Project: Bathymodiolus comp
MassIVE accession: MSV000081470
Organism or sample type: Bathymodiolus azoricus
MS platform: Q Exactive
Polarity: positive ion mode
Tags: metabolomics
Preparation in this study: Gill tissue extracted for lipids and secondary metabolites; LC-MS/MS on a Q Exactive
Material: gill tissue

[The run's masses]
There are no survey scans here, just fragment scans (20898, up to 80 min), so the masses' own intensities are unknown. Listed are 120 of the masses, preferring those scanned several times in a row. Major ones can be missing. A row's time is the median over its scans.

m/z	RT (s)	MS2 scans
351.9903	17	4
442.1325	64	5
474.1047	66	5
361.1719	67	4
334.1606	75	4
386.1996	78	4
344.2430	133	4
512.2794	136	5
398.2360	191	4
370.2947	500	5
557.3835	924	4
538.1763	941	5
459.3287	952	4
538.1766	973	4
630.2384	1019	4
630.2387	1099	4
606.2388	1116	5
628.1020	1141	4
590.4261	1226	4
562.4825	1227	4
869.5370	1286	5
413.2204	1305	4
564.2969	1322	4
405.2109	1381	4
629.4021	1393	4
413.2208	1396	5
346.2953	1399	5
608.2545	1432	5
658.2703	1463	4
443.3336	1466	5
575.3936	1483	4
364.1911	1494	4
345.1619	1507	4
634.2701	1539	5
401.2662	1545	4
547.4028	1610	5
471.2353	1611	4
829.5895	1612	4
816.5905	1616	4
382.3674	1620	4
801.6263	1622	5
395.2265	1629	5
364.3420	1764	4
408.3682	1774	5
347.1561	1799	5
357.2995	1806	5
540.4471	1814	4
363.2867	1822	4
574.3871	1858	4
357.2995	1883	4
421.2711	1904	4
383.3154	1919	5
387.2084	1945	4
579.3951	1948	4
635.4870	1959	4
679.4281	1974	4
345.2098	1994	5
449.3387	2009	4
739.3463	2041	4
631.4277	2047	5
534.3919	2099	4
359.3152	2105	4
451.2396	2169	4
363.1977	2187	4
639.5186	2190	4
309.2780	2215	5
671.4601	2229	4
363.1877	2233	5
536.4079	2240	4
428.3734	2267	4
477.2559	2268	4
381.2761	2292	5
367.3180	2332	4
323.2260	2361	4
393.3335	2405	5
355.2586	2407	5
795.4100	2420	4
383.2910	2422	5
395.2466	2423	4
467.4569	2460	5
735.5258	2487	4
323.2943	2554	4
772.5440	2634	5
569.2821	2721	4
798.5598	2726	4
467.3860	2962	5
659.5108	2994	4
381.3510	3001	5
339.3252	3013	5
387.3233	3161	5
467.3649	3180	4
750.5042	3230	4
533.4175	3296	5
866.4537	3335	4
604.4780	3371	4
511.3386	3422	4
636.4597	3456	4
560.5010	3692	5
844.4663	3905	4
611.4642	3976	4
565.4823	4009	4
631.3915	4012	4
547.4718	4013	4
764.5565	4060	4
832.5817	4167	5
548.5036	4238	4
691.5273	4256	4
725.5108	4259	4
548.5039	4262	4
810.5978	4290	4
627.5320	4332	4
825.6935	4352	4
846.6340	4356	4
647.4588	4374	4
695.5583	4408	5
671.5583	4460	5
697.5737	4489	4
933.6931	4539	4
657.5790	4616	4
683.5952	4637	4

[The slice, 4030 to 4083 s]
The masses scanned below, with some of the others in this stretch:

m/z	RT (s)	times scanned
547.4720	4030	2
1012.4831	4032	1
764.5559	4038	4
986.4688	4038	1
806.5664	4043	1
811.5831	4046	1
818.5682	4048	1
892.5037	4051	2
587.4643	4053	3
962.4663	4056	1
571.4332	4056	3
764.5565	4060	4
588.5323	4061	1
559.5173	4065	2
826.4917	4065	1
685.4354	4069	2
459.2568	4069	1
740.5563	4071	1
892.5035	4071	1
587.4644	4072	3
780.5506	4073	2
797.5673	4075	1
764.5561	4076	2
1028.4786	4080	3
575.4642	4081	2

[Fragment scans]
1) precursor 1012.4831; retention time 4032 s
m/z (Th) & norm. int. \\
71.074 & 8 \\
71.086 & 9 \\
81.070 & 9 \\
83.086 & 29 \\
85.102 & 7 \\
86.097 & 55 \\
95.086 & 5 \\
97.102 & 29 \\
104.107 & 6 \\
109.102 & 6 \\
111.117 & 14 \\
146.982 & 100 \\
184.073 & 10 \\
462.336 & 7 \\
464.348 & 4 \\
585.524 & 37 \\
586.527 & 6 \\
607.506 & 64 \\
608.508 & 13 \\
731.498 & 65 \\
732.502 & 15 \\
Small ions: 111.117 C8H15+, 109.102 C8H13+, 104.107 C5H14NO+, 97.102 C7H13+, 95.086 C7H11+, 86.097 C5H12N+, 85.102 C6H13+, 83.086 C6H11+, 81.070 C6H9+, 71.086 C5H11+. No confident formula. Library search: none.

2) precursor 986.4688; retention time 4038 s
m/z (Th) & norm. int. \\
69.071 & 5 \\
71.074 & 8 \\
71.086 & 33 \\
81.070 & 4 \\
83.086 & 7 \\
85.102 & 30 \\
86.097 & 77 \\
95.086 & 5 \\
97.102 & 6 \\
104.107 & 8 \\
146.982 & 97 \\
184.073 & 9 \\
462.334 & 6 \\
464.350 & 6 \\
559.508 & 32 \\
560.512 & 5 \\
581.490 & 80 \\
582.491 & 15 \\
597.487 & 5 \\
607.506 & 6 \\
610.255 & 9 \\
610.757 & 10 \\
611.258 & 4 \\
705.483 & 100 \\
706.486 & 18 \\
Small ions: 104.107 C5H14NO+, 97.102 C7H13+, 95.086 C7H11+, 86.097 C5H12N+, 85.102 C6H13+, 83.086 C6H11+, 71.086 C5H11+. No confident formula. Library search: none.

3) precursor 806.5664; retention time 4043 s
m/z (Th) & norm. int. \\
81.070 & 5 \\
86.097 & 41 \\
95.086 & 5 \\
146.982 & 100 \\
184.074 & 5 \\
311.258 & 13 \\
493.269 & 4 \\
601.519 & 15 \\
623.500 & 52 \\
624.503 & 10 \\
C44H82NNaO8P+; most likely C44H82NO8P as [M+Na]+. No structure assigned. Confidence 0.82. Likely class: Glycerophospholipids.
Peaks:
- 493.269 C25H43NaO6P+
- 146.982 C2H5NaO4P+
- 95.086 C7H11+
- 86.097 C5H12N+
- 81.070 C6H9+

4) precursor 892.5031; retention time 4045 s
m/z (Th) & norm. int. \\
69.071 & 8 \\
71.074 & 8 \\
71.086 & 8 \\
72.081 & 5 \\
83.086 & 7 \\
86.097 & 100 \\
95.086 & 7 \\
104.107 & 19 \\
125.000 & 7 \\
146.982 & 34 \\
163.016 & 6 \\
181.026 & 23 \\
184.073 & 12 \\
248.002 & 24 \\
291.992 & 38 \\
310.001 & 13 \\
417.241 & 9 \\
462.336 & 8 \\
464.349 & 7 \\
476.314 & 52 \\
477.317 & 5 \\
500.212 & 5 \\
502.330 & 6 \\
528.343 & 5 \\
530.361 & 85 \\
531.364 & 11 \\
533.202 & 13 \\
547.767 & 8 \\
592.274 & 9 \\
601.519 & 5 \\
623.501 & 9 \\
Small ions: 104.107 C5H14NO+, 95.086 C7H11+, 86.097 C5H12N+, 83.086 C6H11+, 72.081 C4H10N+, 71.086 C5H11+, 69.071 C5H9+. Commonly read as 104.107 (choline), though other structures fit. No confident formula. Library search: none.

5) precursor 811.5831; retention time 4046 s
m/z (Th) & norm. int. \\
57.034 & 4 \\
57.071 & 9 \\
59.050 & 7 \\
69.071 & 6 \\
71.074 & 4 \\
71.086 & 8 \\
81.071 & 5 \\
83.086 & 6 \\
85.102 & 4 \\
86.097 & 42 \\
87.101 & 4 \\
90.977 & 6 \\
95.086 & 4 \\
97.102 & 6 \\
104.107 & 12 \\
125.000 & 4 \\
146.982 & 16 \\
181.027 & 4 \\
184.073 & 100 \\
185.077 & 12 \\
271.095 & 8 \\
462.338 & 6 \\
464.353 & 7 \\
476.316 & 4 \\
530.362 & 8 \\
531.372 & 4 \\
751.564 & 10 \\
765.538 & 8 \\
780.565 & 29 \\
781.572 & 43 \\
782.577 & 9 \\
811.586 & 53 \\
Losses from the precursor: C2H4O2 to 751.564. Small ions: 104.107 C5H14NO+, 97.102 C7H13+, 86.097 C5H12N+, 83.086 C6H11+, 71.086 C5H11+, 57.071 C4H9+. No confident formula. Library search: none.

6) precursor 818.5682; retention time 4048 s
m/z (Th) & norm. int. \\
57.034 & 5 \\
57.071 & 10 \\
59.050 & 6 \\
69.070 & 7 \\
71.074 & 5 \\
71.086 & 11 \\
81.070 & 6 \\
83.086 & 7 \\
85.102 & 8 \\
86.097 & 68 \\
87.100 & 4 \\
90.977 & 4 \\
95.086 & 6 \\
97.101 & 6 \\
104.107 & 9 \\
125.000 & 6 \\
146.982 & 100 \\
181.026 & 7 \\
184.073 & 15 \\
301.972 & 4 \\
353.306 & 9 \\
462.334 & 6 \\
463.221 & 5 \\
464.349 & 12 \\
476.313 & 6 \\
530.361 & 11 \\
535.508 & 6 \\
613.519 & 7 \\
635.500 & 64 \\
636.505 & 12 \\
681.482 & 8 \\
C45H82NNaO8P+; most likely C45H82NO8P as [M+Na]+. No structure assigned. Confidence 0.88.
Peaks:
- 681.482 C37H71NaO7P+
- 476.313 C22H48NNaO6P+
- 353.306 C22H41O3+
- 146.982 C2H5NaO4P+
- 104.107 C5H14NO+
- 97.101 C7H13+
- 95.086 C7H11+
- 86.097 C5H12N+
- 85.102 C6H13+
- 83.086 C6H11+
- 81.070 C6H9+
- 71.086 C5H11+
- 69.070 C5H9+
- 59.050 C3H7O+
- 57.071 C4H9+
- 57.034 C3H5O+

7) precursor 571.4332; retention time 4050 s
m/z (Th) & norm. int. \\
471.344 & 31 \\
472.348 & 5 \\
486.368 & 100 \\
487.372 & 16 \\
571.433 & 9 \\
Ranked ion formulas (unconfirmed): C34H60NaO5+, score 0.12. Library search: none.

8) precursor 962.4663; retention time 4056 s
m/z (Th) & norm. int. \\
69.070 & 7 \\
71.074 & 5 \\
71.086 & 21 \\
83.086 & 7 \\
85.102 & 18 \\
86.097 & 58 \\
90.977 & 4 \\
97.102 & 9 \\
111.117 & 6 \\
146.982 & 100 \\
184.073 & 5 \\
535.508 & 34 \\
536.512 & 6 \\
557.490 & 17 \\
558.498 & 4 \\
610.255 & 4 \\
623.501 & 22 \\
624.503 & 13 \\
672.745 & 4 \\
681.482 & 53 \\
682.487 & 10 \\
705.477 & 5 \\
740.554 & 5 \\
Small ions: 111.117 C8H15+, 97.102 C7H13+, 86.097 C5H12N+, 85.102 C6H13+, 83.086 C6H11+, 71.086 C5H11+, 69.070 C5H9+. No confident formula. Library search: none.

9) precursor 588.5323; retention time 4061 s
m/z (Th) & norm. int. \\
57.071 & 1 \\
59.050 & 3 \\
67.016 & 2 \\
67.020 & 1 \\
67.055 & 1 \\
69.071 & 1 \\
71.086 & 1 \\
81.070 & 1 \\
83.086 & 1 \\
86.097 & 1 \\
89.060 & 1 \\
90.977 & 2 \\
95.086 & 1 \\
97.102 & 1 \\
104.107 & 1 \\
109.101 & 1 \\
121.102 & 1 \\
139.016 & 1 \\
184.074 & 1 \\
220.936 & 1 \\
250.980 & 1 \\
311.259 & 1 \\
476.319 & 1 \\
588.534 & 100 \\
Small ions: 121.102 C9H13+, 109.101 C8H13+, 104.107 C5H14NO+, 97.102 C7H13+, 95.086 C7H11+, 89.060 C4H9O2+, 86.097 C5H12N+, 83.086 C6H11+, 81.070 C6H9+, 71.086 C5H11+, 69.071 C5H9+, 67.055 C5H7+, 59.050 C3H7O+. Commonly read as 104.107 (choline), 89.060 (polyethylene glycol unit), though other structures fit. No confident formula. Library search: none.

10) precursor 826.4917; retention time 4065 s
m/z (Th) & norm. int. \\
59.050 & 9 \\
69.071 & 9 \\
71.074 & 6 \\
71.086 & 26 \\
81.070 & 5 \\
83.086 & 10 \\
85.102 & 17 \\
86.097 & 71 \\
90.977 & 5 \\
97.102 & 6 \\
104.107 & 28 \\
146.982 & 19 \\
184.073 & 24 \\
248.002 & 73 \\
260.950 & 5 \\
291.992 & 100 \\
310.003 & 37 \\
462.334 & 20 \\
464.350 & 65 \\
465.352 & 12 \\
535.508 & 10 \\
Best ion formula, uncertain: C40H64N11O8+. This spectrum alone may not be enough to confirm it. Confidence 0.78.
Peaks:
- 104.107 C5H14NO+
- 97.102 C7H13+
- 86.097 C5H12N+
- 85.102 C6H13+
- 83.086 C6H11+
- 81.070 C6H9+
- 71.086 C5H11+
- 69.071 C5H9+
- 59.050 C3H7O+
Possible structures for C40H63N11O8 [M+H]+ (probability):
- CC(C)CC1NC(=O)C(C)NC(=O)C(NC(=O)NC(CCCNC(=N)N)C(=O)O)CCCCNC(=O)C(Cc2c[nH]c3ccccc23)NC(=O)C(CC(C)C)N(C)C1=O, p=31%
- other, p=69%

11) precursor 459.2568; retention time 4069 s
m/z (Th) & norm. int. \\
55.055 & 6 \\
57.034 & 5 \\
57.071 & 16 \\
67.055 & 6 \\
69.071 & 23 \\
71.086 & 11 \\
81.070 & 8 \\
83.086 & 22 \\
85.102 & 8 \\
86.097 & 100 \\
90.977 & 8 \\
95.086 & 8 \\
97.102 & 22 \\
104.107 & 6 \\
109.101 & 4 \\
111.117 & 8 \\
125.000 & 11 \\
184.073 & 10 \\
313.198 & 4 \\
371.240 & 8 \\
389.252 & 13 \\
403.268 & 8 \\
Small ions: 111.117 C8H15+, 104.107 C5H14NO+, 97.102 C7H13+, 95.086 C7H11+, 86.097 C5H12N+, 85.102 C6H13+, 83.086 C6H11+, 81.070 C6H9+, 71.086 C5H11+, 69.071 C5H9+, 67.055 C5H7+, 57.071 C4H9+, 55.055 C4H7+. No confident formula. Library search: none.

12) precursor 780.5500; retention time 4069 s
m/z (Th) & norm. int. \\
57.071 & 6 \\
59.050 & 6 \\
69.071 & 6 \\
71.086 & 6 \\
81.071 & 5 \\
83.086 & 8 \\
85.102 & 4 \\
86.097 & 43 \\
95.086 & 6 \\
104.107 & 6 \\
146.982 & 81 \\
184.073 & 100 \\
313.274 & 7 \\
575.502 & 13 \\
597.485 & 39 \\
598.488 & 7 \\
Tentatively the lipid PC 36:5 (C44H78NO8P, [M+H]+). Confidence 0.66.
Peaks:
- 597.485 C32H70O7P+
- 313.274 C19H37O3+
- 184.073 C5H15NO4P+
- 104.107 C5H14NO+
- 95.086 C7H11+
- 86.097 C5H12N+
- 85.102 C6H13+
- 83.086 C6H11+
- 81.071 C6H9+
- 71.086 C5H11+
- 69.071 C5H9+
- 59.050 C3H7O+
- 57.071 C4H9+

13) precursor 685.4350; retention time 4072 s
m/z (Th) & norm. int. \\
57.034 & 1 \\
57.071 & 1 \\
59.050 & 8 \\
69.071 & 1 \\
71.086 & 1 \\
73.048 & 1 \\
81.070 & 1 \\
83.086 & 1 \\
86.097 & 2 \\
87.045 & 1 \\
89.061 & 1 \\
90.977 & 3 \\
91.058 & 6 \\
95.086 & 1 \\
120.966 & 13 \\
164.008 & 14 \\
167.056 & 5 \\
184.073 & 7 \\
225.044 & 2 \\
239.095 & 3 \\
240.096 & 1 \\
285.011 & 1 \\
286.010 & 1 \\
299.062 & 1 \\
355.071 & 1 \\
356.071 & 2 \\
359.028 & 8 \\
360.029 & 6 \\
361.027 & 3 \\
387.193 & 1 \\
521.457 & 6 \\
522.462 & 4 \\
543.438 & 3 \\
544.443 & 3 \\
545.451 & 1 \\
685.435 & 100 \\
Small ions: 95.086 C7H11+, 89.061 C4H9O2+, 87.045 C4H7O2+, 86.097 C5H12N+, 83.086 C6H11+, 81.070 C6H9+, 71.086 C5H11+, 69.071 C5H9+, 59.050 C3H7O+, 57.071 C4H9+. No confident formula. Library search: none.

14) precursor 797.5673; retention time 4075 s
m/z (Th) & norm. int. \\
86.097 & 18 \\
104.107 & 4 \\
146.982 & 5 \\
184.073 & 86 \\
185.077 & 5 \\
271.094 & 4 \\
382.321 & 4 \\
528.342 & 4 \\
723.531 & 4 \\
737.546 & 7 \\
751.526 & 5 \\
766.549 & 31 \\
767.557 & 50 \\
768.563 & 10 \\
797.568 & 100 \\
Losses from the precursor: CH2O to 767.557. Small ions: 86.097 C5H12N+. No confident formula. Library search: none.

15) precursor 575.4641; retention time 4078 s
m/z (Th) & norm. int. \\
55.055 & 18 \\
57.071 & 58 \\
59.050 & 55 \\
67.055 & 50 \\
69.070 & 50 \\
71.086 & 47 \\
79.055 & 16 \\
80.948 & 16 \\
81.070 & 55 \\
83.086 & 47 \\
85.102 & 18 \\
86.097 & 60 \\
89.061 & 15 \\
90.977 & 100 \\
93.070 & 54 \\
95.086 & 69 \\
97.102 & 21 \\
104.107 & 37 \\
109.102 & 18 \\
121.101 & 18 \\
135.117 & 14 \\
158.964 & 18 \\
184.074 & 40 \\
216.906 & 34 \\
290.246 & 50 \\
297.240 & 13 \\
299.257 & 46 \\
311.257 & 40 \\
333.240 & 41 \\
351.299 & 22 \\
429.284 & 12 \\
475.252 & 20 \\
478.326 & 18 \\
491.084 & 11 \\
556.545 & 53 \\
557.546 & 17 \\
Small ions: 135.117 C10H15+, 121.101 C9H13+, 109.102 C8H13+, 104.107 C5H14NO+, 97.102 C7H13+, 95.086 C7H11+, 93.070 C7H9+, 86.097 C5H12N+, 85.102 C6H13+, 83.086 C6H11+, 81.070 C6H9+, 79.055 C6H7+, 71.086 C5H11+, 69.070 C5H9+, 67.055 C5H7+, 59.050 C3H7O+, 57.071 C4H9+, 55.055 C4H7+. Commonly read as 104.107 (choline), though other structures fit. No confident formula. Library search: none.

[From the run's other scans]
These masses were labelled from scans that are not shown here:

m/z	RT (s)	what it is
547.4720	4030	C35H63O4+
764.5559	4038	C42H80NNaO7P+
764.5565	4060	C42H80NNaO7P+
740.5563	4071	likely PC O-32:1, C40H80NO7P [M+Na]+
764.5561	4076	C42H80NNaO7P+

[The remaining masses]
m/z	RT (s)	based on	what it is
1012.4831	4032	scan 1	no label
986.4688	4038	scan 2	no label
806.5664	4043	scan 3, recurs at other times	probably C44H82NO8P [M+Na]+ (perhaps background, or a peak's tail)
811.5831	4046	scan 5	no label
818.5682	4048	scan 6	probably C45H82NO8P [M+Na]+
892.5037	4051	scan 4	no label
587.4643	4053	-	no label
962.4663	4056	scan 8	no label
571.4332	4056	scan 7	no label
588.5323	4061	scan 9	no label
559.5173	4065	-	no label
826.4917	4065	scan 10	tentatively C40H64N11O8+
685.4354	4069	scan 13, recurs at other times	no label (perhaps background, or a peak's tail)
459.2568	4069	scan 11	no label
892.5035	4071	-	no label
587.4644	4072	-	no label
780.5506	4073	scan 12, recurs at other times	tentatively PC 36:5, C44H78NO8P [M+H]+ (perhaps background, or a peak's tail)
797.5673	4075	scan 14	no label
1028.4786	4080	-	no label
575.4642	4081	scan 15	no label